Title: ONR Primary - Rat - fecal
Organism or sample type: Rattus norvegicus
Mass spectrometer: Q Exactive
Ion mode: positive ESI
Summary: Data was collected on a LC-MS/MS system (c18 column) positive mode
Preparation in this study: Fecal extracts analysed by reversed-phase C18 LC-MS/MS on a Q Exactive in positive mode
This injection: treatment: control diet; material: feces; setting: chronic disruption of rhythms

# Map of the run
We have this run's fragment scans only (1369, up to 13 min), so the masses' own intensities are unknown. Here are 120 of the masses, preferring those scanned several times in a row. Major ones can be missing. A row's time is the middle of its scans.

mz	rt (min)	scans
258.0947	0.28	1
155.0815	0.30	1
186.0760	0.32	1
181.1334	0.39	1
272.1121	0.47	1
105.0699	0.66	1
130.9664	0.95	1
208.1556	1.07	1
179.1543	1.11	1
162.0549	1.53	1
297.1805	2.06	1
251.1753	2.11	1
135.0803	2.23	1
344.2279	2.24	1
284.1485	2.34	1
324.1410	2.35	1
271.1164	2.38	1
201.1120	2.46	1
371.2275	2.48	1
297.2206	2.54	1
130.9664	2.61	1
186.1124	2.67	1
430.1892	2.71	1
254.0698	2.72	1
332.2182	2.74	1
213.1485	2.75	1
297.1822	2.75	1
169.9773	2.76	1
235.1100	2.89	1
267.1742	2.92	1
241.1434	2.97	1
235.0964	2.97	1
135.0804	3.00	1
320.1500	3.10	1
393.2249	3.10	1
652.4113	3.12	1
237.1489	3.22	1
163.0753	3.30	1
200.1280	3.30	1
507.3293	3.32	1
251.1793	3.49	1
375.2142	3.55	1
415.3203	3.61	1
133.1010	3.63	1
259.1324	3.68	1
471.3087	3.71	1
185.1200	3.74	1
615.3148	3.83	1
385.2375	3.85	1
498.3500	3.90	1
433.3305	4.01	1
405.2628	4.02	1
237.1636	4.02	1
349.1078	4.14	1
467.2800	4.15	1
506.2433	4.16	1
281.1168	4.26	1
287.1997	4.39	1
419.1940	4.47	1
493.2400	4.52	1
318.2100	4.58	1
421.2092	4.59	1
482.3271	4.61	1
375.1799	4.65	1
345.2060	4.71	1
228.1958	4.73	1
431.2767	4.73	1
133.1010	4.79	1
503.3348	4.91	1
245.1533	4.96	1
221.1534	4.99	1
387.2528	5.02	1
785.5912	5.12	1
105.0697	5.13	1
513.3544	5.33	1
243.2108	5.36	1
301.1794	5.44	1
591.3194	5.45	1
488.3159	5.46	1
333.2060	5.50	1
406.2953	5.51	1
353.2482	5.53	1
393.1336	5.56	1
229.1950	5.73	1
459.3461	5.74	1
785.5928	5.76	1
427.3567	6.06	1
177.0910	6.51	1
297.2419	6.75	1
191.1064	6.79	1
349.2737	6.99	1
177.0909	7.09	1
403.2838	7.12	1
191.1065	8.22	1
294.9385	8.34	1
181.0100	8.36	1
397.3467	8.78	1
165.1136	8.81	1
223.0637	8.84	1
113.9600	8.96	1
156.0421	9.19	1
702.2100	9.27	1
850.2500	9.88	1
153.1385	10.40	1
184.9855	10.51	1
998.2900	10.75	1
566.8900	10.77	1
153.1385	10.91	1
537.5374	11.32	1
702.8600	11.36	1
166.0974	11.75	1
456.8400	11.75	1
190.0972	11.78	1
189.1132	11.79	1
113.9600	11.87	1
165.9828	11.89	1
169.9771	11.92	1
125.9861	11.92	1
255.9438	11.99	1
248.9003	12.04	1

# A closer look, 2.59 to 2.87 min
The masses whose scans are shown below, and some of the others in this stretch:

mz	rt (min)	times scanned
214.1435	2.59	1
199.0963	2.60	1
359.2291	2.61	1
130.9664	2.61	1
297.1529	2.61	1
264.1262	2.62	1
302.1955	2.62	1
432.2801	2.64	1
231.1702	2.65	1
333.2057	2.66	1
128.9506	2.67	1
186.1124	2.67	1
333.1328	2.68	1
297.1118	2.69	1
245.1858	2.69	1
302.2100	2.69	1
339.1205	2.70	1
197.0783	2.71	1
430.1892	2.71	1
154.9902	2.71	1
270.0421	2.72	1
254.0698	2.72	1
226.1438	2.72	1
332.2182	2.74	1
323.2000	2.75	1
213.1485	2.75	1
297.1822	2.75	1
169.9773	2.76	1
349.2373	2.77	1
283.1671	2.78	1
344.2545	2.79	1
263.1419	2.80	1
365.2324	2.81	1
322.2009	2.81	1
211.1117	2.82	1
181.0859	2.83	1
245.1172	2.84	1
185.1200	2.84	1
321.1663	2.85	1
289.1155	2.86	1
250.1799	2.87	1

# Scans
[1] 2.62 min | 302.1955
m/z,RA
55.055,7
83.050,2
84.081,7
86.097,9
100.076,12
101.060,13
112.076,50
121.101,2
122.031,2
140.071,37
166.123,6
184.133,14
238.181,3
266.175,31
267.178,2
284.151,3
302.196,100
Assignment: Likely formula C15H27NO5 ([M+H]+, ion C15H28NO5+). Class: Fatty Acyls.
Peaks:
302.196 = C15H28NO5+ (precursor)
266.175 = C15H24NO3+
238.181 = C14H24NO2+
184.133 = C10H18NO2+
166.123 = C10H16NO+
140.071 = C7H10NO2+
121.101 = C9H13+
112.076 = C6H10NO+
101.060 = C5H9O2+
100.076 = C5H10NO+
86.097 = C5H12N+
84.081 = C5H10N+
83.050 = C5H7O+
55.055 = C4H7+

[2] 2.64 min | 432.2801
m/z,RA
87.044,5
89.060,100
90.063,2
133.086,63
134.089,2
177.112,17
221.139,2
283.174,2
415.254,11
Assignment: Likely Nonaethylene glycol, OCCOCCOCCOCCOCCOCCOCCOCCOCCO (C18H38O10, [M+NH4]+).
Peaks:
415.254 = C18H39O10+
177.112 = C8H17O4+ (piece *CCOCCOCCOCCO)
133.086 = C6H13O3+ (piece *CCOCCOCCO)
89.060 = C4H9O2+ (piece *CCOCCO)
87.044 = C4H7O2+
Possible structures for C18H38O10 [M+NH4]+ (probability):
Nonaethylene glycol, OCCOCCOCCOCCOCCOCCOCCOCCOCCO (88%)
other (12%)

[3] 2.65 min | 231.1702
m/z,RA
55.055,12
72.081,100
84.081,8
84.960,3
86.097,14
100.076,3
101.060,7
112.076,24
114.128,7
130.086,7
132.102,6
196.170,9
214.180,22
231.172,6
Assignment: Likely formula C11H22N2O3 ([M+H]+, ion C11H23N2O3+). Class: Carboxylic acids and derivatives.
Peaks:
231.172 = C11H23N2O3+ (precursor)
132.102 = C6H14NO2+
130.086 = C6H12NO2+
114.128 = C7H16N+
112.076 = C6H10NO+
101.060 = C5H9O2+
86.097 = C5H12N+
84.081 = C5H10N+
72.081 = C4H10N+
55.055 = C4H7+
Possible structures for C11H22N2O3 [M+H]+ (probability):
Valylleucine, CC(C)CC(NC(=O)C(N)C(C)C)C(=O)O (12%)
ValylIsoleucine, CCC(C)C(NC(=O)C(N)C(C)C)C(=O)O (7%)
other (81%)

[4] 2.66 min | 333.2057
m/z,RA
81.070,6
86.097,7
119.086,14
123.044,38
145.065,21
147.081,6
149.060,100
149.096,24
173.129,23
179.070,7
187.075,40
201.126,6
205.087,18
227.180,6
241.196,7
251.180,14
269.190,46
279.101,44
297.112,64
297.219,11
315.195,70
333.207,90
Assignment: Likely formula C20H28O4 ([M+H]+, ion C20H29O4+).
Peaks:
333.207 = C20H29O4+ (precursor)
315.195 = C20H27O3+
269.190 = C19H25O+
251.180 = C19H23+
241.196 = C18H25+
227.180 = C17H23+
205.087 = C12H13O3+
187.075 = C12H11O2+
179.070 = C10H11O3+
149.096 = C10H13O+
149.060 = C9H9O2+
147.081 = C10H11O+
145.065 = C10H9O+
123.044 = C7H7O2+
119.086 = C9H11+
81.070 = C6H9+
Possible structures for C20H28O4 [M+H]+ (probability):
CC1(C=O)CCCC2(C)C1CCC13C=C(C(=O)O)C(C1)C(O)CC32 (7%)
C=C1C(=O)C23CCC4C(C)(C(=O)O)CCCC4(C)C2C(O)CC1C3 (6%)
9-Hydroxy-15-oxokaur-16-en-19-oic acid, C=C1C(=O)C23CCC4C(C)(C(=O)O)CCCC4(C)C2(O)CCC1C3 (6%)
C=C1C(=O)C23CCC4C(C)(C(=O)O)CCCC4(C)C2CCC1(O)C3 (5%)
other (76%)

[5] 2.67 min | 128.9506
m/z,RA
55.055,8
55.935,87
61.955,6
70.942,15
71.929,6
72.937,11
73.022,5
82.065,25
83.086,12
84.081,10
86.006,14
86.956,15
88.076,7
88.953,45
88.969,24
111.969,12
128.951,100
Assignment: Likely iron adduct ion: FeC2H3NO2+. This scan alone may not settle the call.

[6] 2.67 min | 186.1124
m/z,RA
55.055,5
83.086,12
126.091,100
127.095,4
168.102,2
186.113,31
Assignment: The ion is C9H16NO3+.
Peaks:
186.113 = C9H16NO3+ (precursor)
126.091 = C7H12NO+
83.086 = C6H11+
55.055 = C4H7+

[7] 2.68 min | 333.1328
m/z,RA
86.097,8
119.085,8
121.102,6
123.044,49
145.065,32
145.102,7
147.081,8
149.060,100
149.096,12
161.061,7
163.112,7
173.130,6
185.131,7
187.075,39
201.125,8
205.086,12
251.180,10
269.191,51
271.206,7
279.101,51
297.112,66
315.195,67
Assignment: The ion is C18H21O6+.
Peaks:
297.112 = C18H17O4+
279.101 = C18H15O3+
205.086 = C12H13O3+
187.075 = C12H11O2+
163.112 = C11H15O+
161.061 = C10H9O2+
149.096 = C10H13O+
149.060 = C9H9O2+
147.081 = C10H11O+
145.102 = C11H13+
145.065 = C10H9O+
123.044 = C7H7O2+
121.102 = C9H13+
119.085 = C9H11+

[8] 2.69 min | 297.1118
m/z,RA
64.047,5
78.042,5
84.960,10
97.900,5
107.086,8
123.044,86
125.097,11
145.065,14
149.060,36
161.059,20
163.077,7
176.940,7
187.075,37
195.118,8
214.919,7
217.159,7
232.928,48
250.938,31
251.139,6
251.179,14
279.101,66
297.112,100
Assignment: Likely formula C18H16O4 ([M+H]+, ion C18H17O4+). This scan alone may not settle the call.
Peaks:
297.112 = C18H17O4+ (precursor)
279.101 = C18H15O3+
187.075 = C12H11O2+
161.059 = C10H9O2+
149.060 = C9H9O2+
145.065 = C10H9O+
123.044 = C7H7O2+
107.086 = C8H11+
Possible structures (probability):
Oc1cc(O)cc(C=CC=CC=Cc2cc(O)cc(O)c2)c1 as [M+H]+ (27%)
4'-Hydroxyenterolactone, O=C1OCC(Cc2ccc(O)c(O)c2)C1Cc1cccc(O)c1 as [M+H-H2O]+ (3%)
other (70%)

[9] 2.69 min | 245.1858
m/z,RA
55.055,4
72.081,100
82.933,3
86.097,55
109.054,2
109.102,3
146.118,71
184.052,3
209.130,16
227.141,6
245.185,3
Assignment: Likely formula C12H24N2O3 ([M+H]+, ion C12H25N2O3+).
Peaks:
245.185 = C12H25N2O3+ (precursor)
146.118 = C7H16NO2+
86.097 = C5H12N+
72.081 = C4H10N+
55.055 = C4H7+

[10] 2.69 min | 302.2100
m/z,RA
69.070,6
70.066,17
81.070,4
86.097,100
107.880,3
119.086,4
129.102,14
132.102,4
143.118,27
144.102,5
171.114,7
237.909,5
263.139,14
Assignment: Small ions: 144.102 C7H14NO2+, 86.097 C5H12N+, 70.066 C4H8N+, 69.070 C5H9+. Commonly read as 86.097 (leucine or isoleucine immonium), 70.066 (proline immonium), though other structures fit. Formula: undetermined. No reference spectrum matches.

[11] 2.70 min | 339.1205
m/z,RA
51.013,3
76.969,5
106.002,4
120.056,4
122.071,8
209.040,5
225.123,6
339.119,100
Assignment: Tentative composition C18H20NaO5+. Another ion of the same compound would help confirm this.

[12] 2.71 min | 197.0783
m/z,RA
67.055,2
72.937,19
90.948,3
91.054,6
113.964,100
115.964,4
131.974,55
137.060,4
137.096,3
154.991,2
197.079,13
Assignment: Reads as inorganic or metal-containing ion.

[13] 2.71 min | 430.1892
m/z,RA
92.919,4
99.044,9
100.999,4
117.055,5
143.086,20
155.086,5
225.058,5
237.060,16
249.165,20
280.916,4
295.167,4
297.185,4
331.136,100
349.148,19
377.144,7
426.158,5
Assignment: Tentative composition C20H32NO7S+.
Peaks:
377.144 = C20H25O5S+
349.148 = C19H25O4S+
331.136 = C19H23O3S+
249.165 = C19H21+
155.086 = C12H11+
143.086 = C11H11+
117.055 = C5H9O3+
99.044 = C5H7O2+

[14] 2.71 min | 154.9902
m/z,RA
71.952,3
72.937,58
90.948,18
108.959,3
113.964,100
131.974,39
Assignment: Reads as inorganic or metal-containing ion.

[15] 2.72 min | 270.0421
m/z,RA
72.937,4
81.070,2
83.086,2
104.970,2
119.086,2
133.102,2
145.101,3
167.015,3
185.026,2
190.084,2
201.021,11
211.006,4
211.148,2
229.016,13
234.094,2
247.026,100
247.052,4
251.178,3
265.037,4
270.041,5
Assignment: Likely iron adduct ion: FeC10H16NO4+.

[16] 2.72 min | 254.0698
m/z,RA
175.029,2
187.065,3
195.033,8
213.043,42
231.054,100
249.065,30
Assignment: Reads as metal adduct ion.

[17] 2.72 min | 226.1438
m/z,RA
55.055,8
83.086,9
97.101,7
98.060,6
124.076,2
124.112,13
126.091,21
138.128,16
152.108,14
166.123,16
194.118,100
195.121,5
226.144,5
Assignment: Likely formula C12H19NO3 ([M+H]+, ion C12H20NO3+).
Peaks:
226.144 = C12H20NO3+ (precursor)
194.118 = C11H16NO2+
166.123 = C10H16NO+
152.108 = C9H14NO+
138.128 = C9H16N+
126.091 = C7H12NO+
124.112 = C8H14N+
98.060 = C5H8NO+
97.101 = C7H13+
83.086 = C6H11+
55.055 = C4H7+

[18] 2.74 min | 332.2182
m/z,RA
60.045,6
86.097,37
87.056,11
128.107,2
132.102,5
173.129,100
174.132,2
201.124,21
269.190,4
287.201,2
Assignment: Likely formula C15H29N3O5 ([M+H]+, ion C15H30N3O5+).
Peaks:
201.124 = C9H17N2O3+
173.129 = C8H17N2O2+
132.102 = C6H14NO2+
87.056 = C3H7N2O+
86.097 = C5H12N+
60.045 = C2H6NO+
Possible structures for C15H29N3O5 [M+H]+ (probability):
Ser-Ile-Ile, CCC(C)C(NC(=O)C(NC(=O)C(N)CO)C(C)CC)C(=O)O (16%)
Ser-Ile-Leu, CCC(C)C(NC(=O)C(N)CO)C(=O)NC(CC(C)C)C(=O)O (10%)
Ser-Leu-Leu, CC(C)CC(NC(=O)C(CC(C)C)NC(=O)C(N)CO)C(=O)O (4%)
Ser-Leu-Ile, CCC(C)C(NC(=O)C(CC(C)C)NC(=O)C(N)CO)C(=O)O (4%)
other (66%)

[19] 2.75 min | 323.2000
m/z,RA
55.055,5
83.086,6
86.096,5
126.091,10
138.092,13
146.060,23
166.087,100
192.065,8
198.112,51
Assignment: Small ions: 86.096 C5H12N+, 83.086 C6H11+. Formula: undetermined. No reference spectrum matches.

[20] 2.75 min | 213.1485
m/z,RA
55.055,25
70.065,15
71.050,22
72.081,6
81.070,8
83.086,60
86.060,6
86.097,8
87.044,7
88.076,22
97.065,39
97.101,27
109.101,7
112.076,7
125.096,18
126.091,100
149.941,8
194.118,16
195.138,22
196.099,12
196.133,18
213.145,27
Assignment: Neutral losses: H2O to 195.138. Small ions: 125.096 C8H13O+, 109.101 C8H13+, 97.101 C7H13+, 97.065 C6H9O+, 87.044 C4H7O2+, 83.086 C6H11+, 81.070 C6H9+, 71.050 C4H7O+, 55.055 C4H7+. Formula: undetermined. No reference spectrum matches.

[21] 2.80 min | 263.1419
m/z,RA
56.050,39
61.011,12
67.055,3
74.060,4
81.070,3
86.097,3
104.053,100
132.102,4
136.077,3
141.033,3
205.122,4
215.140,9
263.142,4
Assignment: Likely formula C11H22N2O3S ([M+H]+, ion C11H23N2O3S+).
Peaks:
263.142 = C11H23N2O3S+ (precursor)
215.140 = C10H19N2O3+
132.102 = C6H14NO2+
104.053 = C4H10NS+
61.011 = C2H5S+
56.050 = C3H6N+

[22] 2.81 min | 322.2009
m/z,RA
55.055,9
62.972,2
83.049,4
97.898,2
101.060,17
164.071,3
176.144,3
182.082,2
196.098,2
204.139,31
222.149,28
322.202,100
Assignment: The ion is C18H28NO4+.
Peaks:
322.202 = C18H28NO4+ (precursor)
222.149 = C13H20NO2+
204.139 = C13H18NO+
196.098 = C10H14NO3+
182.082 = C9H12NO3+
176.144 = C12H18N+
164.071 = C9H10NO2+
101.060 = C5H9O2+
83.049 = C5H7O+
55.055 = C4H7+

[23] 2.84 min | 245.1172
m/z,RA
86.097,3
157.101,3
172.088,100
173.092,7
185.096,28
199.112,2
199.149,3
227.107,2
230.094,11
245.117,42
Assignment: The ion is C15H17O3+.
Peaks:
245.117 = C15H17O3+ (precursor)
230.094 = C14H14O3+•
185.096 = C13H13O+
172.088 = C12H12O+•

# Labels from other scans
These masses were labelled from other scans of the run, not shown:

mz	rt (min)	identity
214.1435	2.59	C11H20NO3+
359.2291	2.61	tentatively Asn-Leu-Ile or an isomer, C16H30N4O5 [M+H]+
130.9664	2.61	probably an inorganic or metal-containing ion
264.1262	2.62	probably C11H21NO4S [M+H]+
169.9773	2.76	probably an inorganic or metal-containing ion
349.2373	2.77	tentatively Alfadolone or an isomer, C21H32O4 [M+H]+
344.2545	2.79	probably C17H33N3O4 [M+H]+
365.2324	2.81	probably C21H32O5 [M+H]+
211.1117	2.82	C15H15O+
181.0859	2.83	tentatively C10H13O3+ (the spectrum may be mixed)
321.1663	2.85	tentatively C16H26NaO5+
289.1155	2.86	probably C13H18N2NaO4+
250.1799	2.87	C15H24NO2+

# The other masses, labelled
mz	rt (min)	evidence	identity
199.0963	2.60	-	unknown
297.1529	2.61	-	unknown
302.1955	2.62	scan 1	probably C15H27NO5 [M+H]+
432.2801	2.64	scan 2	likely Nonaethylene glycol, C18H38O10 [M+NH4]+, usually a lab contaminant
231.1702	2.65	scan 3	probably C11H22N2O3 [M+H]+
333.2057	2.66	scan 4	probably C20H28O4 [M+H]+
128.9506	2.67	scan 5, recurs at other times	probably an iron adduct ion (perhaps background, or a peak's tail)
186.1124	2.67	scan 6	C9H16NO3+
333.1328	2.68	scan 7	C18H21O6+
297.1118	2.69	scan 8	probably C18H16O4 [M+H]+
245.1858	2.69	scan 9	probably C12H24N2O3 [M+H]+
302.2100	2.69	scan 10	unknown
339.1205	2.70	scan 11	tentatively C18H20NaO5+
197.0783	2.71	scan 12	probably an inorganic or metal-containing ion
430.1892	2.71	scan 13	tentatively C20H32NO7S+
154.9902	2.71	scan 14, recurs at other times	probably an inorganic or metal-containing ion (perhaps background, or a peak's tail)
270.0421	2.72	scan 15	probably an iron adduct ion
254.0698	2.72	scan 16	probably a metal adduct ion
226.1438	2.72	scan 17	probably C12H19NO3 [M+H]+
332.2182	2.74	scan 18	probably C15H29N3O5 [M+H]+
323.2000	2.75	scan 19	unknown
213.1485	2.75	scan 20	unknown
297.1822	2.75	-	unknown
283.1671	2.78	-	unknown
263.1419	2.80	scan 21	probably C11H22N2O3S [M+H]+
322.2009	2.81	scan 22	C18H28NO4+
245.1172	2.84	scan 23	C15H17O3+
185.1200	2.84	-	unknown